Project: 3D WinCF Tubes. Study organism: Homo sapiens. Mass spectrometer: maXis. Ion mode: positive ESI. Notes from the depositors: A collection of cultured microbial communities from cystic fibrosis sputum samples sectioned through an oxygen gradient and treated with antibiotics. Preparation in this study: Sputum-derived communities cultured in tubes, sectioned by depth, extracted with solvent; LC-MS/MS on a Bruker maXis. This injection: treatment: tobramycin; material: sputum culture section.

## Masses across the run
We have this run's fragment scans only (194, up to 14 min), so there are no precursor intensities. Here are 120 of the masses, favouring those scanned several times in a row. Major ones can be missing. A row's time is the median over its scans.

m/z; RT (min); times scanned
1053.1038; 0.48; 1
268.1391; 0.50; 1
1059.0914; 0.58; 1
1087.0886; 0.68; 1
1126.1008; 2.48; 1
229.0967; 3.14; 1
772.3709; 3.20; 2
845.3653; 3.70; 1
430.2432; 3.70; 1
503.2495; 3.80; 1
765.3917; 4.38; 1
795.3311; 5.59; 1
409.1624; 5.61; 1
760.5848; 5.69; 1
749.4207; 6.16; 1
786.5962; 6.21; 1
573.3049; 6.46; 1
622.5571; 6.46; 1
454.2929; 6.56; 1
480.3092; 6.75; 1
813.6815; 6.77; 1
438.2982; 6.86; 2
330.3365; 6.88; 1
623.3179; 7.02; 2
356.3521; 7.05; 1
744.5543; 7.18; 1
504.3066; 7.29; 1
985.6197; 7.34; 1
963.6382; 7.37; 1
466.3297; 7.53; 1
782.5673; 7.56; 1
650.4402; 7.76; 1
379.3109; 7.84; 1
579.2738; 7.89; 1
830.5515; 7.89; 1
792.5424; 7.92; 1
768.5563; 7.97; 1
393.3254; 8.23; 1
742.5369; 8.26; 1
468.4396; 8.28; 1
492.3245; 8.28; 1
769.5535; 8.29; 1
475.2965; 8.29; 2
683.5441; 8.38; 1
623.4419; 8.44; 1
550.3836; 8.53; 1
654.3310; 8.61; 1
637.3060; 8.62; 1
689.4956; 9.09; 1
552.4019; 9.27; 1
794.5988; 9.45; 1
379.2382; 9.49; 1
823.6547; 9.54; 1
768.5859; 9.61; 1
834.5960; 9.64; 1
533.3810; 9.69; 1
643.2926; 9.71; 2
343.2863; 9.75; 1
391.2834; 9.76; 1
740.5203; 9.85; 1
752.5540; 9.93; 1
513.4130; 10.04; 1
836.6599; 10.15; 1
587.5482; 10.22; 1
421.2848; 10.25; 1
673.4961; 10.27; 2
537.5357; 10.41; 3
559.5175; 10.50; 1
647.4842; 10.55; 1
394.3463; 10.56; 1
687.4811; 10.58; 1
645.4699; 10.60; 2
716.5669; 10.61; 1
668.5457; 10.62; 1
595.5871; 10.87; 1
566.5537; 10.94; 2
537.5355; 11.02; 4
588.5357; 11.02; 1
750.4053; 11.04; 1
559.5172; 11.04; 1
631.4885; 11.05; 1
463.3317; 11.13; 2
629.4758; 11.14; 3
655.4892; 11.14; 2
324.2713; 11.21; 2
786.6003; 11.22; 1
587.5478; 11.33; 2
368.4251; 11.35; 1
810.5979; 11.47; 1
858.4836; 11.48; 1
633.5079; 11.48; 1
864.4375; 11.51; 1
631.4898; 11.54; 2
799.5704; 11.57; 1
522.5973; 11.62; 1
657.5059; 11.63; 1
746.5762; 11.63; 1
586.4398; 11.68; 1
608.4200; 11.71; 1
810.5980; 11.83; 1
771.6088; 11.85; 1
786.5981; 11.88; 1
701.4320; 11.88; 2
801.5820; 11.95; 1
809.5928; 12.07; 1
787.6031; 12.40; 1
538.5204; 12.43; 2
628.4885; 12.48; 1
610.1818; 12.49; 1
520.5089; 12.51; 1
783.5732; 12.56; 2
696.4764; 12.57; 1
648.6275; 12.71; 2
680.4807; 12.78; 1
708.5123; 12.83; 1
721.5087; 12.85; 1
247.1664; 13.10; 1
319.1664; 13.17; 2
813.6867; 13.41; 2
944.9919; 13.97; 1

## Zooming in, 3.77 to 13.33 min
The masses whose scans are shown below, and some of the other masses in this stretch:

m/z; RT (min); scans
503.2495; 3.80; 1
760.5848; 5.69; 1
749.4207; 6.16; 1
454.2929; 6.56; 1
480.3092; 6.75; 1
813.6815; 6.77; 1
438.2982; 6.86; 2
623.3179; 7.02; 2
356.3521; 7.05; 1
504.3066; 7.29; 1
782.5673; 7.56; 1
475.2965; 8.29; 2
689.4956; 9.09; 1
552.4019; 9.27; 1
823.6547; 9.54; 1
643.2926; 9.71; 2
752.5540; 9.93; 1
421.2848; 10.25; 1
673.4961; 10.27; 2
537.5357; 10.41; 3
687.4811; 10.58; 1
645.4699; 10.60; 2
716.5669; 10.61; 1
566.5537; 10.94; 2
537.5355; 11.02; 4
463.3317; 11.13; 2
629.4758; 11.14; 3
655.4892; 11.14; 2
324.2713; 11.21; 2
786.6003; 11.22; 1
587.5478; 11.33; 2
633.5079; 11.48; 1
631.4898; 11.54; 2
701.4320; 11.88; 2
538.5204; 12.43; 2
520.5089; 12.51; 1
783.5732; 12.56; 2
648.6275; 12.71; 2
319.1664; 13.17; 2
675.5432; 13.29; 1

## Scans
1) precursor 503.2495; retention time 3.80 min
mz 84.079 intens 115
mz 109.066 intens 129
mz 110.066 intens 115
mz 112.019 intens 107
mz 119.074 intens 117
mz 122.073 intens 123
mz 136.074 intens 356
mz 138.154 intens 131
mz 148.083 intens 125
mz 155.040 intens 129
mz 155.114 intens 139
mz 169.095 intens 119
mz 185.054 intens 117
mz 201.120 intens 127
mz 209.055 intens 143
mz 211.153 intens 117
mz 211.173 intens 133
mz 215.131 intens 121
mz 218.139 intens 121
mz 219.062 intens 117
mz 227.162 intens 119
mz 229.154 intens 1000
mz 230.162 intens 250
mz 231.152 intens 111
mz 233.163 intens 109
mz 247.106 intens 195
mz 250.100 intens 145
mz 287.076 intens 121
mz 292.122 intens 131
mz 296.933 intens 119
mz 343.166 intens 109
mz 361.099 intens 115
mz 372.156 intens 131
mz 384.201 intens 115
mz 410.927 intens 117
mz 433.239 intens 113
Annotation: Best ion formula, uncertain: C25H35N4O7+. Estimated probability 0.54.
Peak assignments: m/z 433.239 C22H33N4O5+; m/z 384.201 C19H30NO7+; m/z 361.099 C17H17N2O7+; m/z 287.076 C13H11N4O4+; m/z 247.106 C13H15N2O3+; m/z 233.163 C14H21N2O+; m/z 229.154 C11H21N2O3+; m/z 219.062 C7H11N2O6+; m/z 218.139 C10H20NO4+; m/z 209.055 C9H9N2O4+; m/z 185.054 C7H9N2O4+; m/z 136.074 C8H10NO+

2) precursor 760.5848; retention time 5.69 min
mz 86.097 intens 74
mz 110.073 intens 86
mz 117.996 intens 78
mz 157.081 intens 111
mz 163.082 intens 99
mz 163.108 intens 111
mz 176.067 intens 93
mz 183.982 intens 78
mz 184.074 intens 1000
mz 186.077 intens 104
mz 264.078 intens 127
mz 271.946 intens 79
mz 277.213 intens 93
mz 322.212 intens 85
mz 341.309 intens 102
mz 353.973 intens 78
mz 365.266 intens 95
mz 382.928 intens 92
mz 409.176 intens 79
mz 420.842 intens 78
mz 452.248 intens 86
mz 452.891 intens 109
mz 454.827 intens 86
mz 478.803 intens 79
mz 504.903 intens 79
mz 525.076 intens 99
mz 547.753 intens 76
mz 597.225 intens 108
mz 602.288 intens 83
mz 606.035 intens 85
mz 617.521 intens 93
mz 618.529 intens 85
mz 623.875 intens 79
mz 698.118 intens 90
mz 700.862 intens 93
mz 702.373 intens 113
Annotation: Fragments are those of a phosphatidylcholine. Mass fits PC 34:1, C42H82NO8P, as [M+H]+. Sum composition; the individual chains are not resolved.
Peak assignments: m/z 365.266 C22H37O4+; m/z 322.212 C15H33NO4P+; m/z 277.213 C18H29O2+; m/z 86.097 C5H12N+

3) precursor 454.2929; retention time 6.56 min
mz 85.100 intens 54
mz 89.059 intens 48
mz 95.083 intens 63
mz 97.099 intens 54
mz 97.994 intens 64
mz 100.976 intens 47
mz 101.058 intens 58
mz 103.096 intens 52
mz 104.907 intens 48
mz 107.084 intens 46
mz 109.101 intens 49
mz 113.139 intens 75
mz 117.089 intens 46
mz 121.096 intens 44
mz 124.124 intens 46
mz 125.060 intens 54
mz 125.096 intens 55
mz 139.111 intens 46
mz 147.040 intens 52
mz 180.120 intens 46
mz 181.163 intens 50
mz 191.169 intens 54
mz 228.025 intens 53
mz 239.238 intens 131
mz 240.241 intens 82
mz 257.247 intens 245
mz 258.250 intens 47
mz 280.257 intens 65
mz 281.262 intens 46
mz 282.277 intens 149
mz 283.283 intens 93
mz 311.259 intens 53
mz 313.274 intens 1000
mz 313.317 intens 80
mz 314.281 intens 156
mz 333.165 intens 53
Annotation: [M+H]+ of LPE 16:0, C21H44NO7P (rule-based lipid annotation).
Peak assignments: m/z 313.274 C19H37O3+; m/z 311.259 C19H35O3+; m/z 282.277 C18H36NO+; m/z 257.247 C16H33O2+; m/z 239.238 C16H31O+; m/z 228.025 C5H11NO7P+; m/z 139.111 C9H15O+; m/z 125.096 C8H13O+; m/z 125.060 C7H9O2+; m/z 109.101 C8H13+; m/z 107.084 C8H11+; m/z 89.059 C4H9O2+; m/z 85.100 C6H13+

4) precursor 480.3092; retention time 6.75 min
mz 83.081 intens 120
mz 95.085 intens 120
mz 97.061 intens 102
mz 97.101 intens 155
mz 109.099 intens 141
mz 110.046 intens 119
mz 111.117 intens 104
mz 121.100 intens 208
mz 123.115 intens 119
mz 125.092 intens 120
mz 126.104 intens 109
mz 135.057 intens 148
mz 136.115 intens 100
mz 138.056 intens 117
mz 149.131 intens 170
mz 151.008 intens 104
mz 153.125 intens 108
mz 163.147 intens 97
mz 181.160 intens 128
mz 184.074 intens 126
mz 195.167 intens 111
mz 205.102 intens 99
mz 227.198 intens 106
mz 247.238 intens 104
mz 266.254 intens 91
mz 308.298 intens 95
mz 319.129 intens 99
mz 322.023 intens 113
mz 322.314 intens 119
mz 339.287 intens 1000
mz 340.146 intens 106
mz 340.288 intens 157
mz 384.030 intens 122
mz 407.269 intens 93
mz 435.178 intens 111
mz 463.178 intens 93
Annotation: Ion formula C23H47NO7P+; adduct and structure open. Estimated probability 0.98. Likely class: Glycerophospholipids.
Peak assignments: m/z 339.287 C21H39O3+; m/z 227.198 C14H27O2+; m/z 205.102 C16H13+; m/z 181.160 C12H21O+; m/z 163.147 C12H19+; m/z 153.125 C10H17O+; m/z 149.131 C11H17+; m/z 138.056 C7H8NO2+; m/z 123.115 C9H15+; m/z 121.100 C9H13+; m/z 111.117 C8H15+; m/z 97.101 C7H13+; m/z 95.085 C7H11+

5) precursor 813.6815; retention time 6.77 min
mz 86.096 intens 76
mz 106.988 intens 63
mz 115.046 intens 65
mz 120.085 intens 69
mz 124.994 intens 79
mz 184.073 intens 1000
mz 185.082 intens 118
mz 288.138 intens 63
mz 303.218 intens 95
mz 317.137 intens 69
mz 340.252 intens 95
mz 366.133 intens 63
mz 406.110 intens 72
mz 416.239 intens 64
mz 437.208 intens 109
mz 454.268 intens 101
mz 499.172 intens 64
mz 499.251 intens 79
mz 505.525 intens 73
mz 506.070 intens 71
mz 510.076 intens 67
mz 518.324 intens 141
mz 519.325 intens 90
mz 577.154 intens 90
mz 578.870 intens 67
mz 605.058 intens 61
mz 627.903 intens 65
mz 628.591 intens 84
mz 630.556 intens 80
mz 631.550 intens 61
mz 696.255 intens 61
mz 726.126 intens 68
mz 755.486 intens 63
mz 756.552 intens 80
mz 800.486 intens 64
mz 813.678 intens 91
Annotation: Fragments are those of a sphingomyelin. Mass fits SM 42:2;O2, C47H93N2O6P, as [M+H]+.
Peak assignments: m/z 813.678 C47H94N2O6P+ (precursor); m/z 631.550 C36H76N2O4P+; m/z 630.556 C37H77NO4P+; m/z 106.988 C2H4O3P+; m/z 86.096 C5H12N+

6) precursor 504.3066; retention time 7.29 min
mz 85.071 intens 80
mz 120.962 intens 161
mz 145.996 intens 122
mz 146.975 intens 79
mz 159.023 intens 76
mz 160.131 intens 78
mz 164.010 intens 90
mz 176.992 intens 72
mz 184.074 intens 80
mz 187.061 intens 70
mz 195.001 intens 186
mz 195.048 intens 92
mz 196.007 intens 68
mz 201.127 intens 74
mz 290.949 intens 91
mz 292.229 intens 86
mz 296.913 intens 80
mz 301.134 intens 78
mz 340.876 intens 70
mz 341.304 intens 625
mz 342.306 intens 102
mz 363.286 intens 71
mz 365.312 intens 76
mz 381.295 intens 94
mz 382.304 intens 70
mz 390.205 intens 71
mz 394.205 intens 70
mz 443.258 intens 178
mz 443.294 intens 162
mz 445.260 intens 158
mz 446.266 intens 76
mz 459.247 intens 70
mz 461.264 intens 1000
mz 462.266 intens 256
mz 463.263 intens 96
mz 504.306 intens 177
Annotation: Ion formula C23H48NNaO7P+; adduct and structure open. Estimated probability 0.99.
Peak assignments: m/z 504.306 C23H48NNaO7P+ (precursor); m/z 461.264 C21H43NaO7P+; m/z 459.247 C21H41NaO7P+; m/z 381.295 C21H42NaO4+; m/z 363.286 C21H40NaO3+; m/z 341.304 C21H41O3+; m/z 201.127 C14H17O+; m/z 195.001 C3H9NaO6P+; m/z 176.992 C3H7NaO5P+

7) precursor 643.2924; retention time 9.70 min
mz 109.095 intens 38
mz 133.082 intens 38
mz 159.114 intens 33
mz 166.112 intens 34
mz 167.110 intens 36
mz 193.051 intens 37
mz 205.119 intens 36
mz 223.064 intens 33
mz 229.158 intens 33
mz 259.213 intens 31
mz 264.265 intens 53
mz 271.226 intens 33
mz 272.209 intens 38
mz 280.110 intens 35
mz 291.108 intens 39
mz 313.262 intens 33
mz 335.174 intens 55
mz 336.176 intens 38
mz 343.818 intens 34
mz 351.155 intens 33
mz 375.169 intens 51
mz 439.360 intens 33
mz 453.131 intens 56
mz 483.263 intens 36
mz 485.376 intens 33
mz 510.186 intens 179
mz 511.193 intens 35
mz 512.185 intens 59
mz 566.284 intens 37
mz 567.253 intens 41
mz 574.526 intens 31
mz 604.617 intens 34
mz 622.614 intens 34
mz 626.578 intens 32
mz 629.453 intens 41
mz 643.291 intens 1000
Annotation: C33H50NaO7P2+; most likely C33H50O7P2 as [M+Na]+. No structure assigned. This ion alone may not settle the call. Estimated probability 0.92.
Peak assignments: m/z 643.291 C33H50NaO7P2+ (precursor); m/z 453.131 C23H28NaO4P2+; m/z 271.226 C16H31O3+; m/z 229.158 C16H21O+; m/z 205.119 C11H18NaO2+

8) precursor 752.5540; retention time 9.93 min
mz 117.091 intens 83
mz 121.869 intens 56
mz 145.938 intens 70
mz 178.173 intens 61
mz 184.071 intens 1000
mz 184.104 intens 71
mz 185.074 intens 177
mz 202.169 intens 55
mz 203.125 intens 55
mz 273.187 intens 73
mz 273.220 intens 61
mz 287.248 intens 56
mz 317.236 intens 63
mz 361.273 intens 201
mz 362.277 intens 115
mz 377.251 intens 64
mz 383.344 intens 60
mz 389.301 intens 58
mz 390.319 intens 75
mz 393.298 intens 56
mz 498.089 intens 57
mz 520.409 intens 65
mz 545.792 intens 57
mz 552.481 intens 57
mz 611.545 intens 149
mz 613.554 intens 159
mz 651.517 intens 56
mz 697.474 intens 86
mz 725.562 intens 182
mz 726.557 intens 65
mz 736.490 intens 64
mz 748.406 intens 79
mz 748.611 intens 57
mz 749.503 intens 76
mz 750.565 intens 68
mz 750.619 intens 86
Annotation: Formula only (level 4): ion C43H79NO7P+; adduct uncertain.
Peak assignments: m/z 613.554 C41H73O3+; m/z 520.409 C28H59NO5P+; m/z 393.298 C24H41O4+; m/z 389.301 C25H41O3+; m/z 361.273 C23H37O3+; m/z 273.220 C19H29O+; m/z 203.125 C10H19O4+; m/z 117.091 C6H13O2+

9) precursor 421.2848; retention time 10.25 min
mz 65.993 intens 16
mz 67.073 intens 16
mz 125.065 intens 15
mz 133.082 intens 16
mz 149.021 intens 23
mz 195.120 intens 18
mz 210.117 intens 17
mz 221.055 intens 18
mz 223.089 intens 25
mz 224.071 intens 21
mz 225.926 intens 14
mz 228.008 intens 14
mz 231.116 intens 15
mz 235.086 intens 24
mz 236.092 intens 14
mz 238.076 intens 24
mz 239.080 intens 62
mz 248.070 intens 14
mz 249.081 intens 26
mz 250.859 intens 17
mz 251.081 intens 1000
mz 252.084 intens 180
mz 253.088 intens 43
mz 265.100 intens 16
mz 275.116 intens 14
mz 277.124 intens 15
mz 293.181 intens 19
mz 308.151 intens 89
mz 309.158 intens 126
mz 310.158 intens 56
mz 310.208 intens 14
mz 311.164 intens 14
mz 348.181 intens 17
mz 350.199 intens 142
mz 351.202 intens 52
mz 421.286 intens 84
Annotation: C27H37N2O2+; most likely C27H36N2O2 as [M+H]+. No structure assigned. Estimated probability 0.95.
Chance of each structure for C27H36N2O2 [M+H]+: 1-(2-ethylhexylamino)-4-(pentylamino)anthracene-9,10-dione, CCCCCNc1ccc(NCC(CC)CCCC)c2c1C(=O)c1ccccc1C2=O, p=10%; CCCCCCCCNc1ccc(NCCCCC)c2c1C(=O)c1ccccc1C2=O (in silico), p=9%; CCCCC(CC)CNc1ccc(NCCC(C)C)c2c1C(=O)c1ccccc1C2=O, p=9%; other, p=72%
Peak assignments: m/z 421.286 C27H37N2O2+ (precursor); m/z 309.158 C19H21N2O2+; m/z 251.081 C15H11N2O2+; m/z 239.080 C14H11N2O2+

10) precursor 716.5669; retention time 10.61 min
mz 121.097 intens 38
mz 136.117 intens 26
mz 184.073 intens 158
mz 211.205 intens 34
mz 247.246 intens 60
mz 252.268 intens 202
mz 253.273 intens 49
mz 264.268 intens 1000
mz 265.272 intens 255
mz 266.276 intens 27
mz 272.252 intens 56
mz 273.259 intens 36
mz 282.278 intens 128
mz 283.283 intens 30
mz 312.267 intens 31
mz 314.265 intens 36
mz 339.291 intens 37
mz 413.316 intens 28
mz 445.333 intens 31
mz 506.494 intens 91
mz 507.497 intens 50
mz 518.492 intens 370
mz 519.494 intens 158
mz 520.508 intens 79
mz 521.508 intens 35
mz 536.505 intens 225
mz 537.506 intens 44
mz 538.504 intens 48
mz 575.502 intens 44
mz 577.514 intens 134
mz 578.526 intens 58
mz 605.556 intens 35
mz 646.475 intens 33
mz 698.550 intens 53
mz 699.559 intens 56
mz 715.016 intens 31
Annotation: C40H77NO9, [M+H]+: HexCer 34:1;O3 or an isomer (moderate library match).
Peak assignments: m/z 536.505 C34H66NO3+; m/z 520.508 C34H66NO2+; m/z 518.492 C34H64NO2+; m/z 506.494 C33H64NO2+; m/z 282.278 C18H36NO+; m/z 264.268 C18H34N+; m/z 252.268 C17H34N+

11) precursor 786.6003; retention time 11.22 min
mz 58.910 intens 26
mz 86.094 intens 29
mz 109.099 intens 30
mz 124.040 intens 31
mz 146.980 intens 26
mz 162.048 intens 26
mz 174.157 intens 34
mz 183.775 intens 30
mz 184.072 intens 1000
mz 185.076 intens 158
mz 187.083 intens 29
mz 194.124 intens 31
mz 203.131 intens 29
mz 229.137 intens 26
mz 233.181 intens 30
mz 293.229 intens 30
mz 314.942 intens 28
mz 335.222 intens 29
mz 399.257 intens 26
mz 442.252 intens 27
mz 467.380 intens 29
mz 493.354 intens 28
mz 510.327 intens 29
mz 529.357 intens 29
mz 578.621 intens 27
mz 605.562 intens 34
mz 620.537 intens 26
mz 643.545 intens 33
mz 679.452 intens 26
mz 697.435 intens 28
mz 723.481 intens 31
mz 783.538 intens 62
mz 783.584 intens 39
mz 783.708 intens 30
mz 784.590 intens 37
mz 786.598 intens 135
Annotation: Ion formula C44H85NO8P+; adduct and structure open. Estimated probability 0.99.

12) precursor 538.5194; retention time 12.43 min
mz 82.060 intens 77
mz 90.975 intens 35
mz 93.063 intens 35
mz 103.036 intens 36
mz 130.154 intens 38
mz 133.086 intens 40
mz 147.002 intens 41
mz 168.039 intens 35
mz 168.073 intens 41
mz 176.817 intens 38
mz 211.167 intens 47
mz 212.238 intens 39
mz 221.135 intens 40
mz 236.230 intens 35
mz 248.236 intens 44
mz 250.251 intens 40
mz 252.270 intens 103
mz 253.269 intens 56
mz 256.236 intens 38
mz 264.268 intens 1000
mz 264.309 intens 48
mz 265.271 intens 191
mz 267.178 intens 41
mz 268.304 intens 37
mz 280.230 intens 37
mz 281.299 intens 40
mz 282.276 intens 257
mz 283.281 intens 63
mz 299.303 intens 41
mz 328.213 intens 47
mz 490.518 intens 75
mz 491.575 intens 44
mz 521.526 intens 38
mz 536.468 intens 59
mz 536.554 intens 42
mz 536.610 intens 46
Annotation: The fragments point to ceramide: Cer 18:1;O2/16:0, C34H67NO3, [M+H]+.
Peak assignments: m/z 282.276 C18H36NO+; m/z 264.268 C18H34N+; m/z 252.270 C17H34N+; m/z 250.251 C17H32N+; m/z 248.236 C17H30N+; m/z 211.167 C13H23O2+

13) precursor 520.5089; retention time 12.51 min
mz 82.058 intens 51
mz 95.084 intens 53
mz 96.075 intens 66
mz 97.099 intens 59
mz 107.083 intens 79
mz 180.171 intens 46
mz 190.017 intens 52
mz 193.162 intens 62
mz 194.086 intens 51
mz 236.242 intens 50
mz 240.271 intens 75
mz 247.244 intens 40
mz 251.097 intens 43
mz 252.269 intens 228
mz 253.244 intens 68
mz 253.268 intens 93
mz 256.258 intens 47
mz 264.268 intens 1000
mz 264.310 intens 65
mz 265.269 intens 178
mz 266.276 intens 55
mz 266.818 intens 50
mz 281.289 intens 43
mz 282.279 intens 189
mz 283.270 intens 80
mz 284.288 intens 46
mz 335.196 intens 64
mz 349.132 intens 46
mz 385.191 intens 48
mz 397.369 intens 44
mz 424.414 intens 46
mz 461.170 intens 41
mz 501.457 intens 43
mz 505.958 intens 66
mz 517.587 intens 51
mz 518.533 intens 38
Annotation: Level 3: Cer 18:1;O2/16:0 | C34H67NO3 | [M+H-H2O]+.
Peak assignments: m/z 424.414 C27H54NO2+; m/z 282.279 C18H36NO+; m/z 264.268 C18H34N+; m/z 252.269 C17H34N+; m/z 95.084 C7H11+

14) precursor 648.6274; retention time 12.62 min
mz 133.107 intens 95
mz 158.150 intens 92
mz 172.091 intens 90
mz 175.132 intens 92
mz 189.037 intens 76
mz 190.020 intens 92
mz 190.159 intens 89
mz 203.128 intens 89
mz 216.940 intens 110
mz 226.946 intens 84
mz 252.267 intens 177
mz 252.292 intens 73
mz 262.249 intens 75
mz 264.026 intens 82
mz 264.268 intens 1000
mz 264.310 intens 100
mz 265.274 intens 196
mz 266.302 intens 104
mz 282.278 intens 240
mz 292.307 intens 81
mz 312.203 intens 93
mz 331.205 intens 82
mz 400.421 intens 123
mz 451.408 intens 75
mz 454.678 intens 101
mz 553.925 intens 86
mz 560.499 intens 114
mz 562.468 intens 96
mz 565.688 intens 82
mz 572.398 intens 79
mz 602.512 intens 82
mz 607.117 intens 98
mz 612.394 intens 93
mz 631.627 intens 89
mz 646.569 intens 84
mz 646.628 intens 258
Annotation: Fragments are those of a ceramide. Mass fits Cer 18:1;O2/24:1, C42H81NO3, as [M+H]+. Double-bond positions are not determined.
Peak assignments: m/z 282.278 C18H36NO+; m/z 264.268 C18H34N+; m/z 252.267 C17H34N+; m/z 190.159 C13H20N+; m/z 175.132 C9H19O3+

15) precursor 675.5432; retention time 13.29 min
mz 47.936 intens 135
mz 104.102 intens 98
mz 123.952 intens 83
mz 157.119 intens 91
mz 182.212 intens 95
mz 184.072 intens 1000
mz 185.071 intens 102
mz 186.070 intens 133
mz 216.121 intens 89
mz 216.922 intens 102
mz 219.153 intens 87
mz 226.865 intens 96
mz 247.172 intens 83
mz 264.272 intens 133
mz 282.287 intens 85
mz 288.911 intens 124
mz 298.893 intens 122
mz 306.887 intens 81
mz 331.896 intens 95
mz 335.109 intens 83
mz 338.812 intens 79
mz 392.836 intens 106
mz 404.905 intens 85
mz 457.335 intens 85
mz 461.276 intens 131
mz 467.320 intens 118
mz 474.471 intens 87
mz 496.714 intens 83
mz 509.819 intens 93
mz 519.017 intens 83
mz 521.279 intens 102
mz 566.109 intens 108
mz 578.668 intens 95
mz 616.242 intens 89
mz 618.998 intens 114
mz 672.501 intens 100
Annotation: Level 3: SM 32:1;O2 | C37H75N2O6P | [M+H]+.
Peak assignments: m/z 467.320 C22H48N2O6P+; m/z 457.335 C21H50N2O6P+

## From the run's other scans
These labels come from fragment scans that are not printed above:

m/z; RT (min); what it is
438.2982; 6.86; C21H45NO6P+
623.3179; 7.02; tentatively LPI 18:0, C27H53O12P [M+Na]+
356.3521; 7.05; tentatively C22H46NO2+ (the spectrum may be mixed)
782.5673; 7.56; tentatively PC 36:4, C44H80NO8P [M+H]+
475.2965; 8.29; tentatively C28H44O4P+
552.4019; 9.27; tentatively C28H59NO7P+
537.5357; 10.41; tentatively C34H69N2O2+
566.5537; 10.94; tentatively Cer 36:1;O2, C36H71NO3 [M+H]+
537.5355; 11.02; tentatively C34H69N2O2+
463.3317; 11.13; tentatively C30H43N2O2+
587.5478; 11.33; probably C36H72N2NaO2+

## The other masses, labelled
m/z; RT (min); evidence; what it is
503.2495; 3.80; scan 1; tentatively C25H35N4O7+
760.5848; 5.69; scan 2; PC 34:1, C42H82NO8P [M+H]+
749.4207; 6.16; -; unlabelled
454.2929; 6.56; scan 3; LPE 16:0, C21H44NO7P [M+H]+
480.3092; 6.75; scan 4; C23H47NO7P+
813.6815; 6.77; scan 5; SM 42:2;O2, C47H93N2O6P [M+H]+
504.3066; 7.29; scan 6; C23H48NNaO7P+
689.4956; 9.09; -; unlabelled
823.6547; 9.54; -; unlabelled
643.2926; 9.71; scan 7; probably C33H50O7P2 [M+Na]+
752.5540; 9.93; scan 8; C43H79NO7P+
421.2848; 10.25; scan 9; probably C27H36N2O2 [M+H]+
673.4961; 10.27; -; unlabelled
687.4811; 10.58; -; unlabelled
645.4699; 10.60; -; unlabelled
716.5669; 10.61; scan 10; tentatively HexCer 34:1;O3 or an isomer, C40H77NO9 [M+H]+
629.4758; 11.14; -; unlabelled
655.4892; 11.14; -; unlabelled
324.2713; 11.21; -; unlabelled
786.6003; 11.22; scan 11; C44H85NO8P+
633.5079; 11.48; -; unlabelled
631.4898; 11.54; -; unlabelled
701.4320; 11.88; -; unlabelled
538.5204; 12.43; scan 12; Cer 18:1;O2/16:0, C34H67NO3 [M+H]+
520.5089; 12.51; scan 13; Cer 18:1;O2/16:0, C34H67NO3 [M+H-H2O]+
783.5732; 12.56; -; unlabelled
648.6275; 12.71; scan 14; Cer 18:1;O2/24:1, C42H81NO3 [M+H]+
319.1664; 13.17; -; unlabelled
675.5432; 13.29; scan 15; SM 32:1;O2, C37H75N2O6P [M+H]+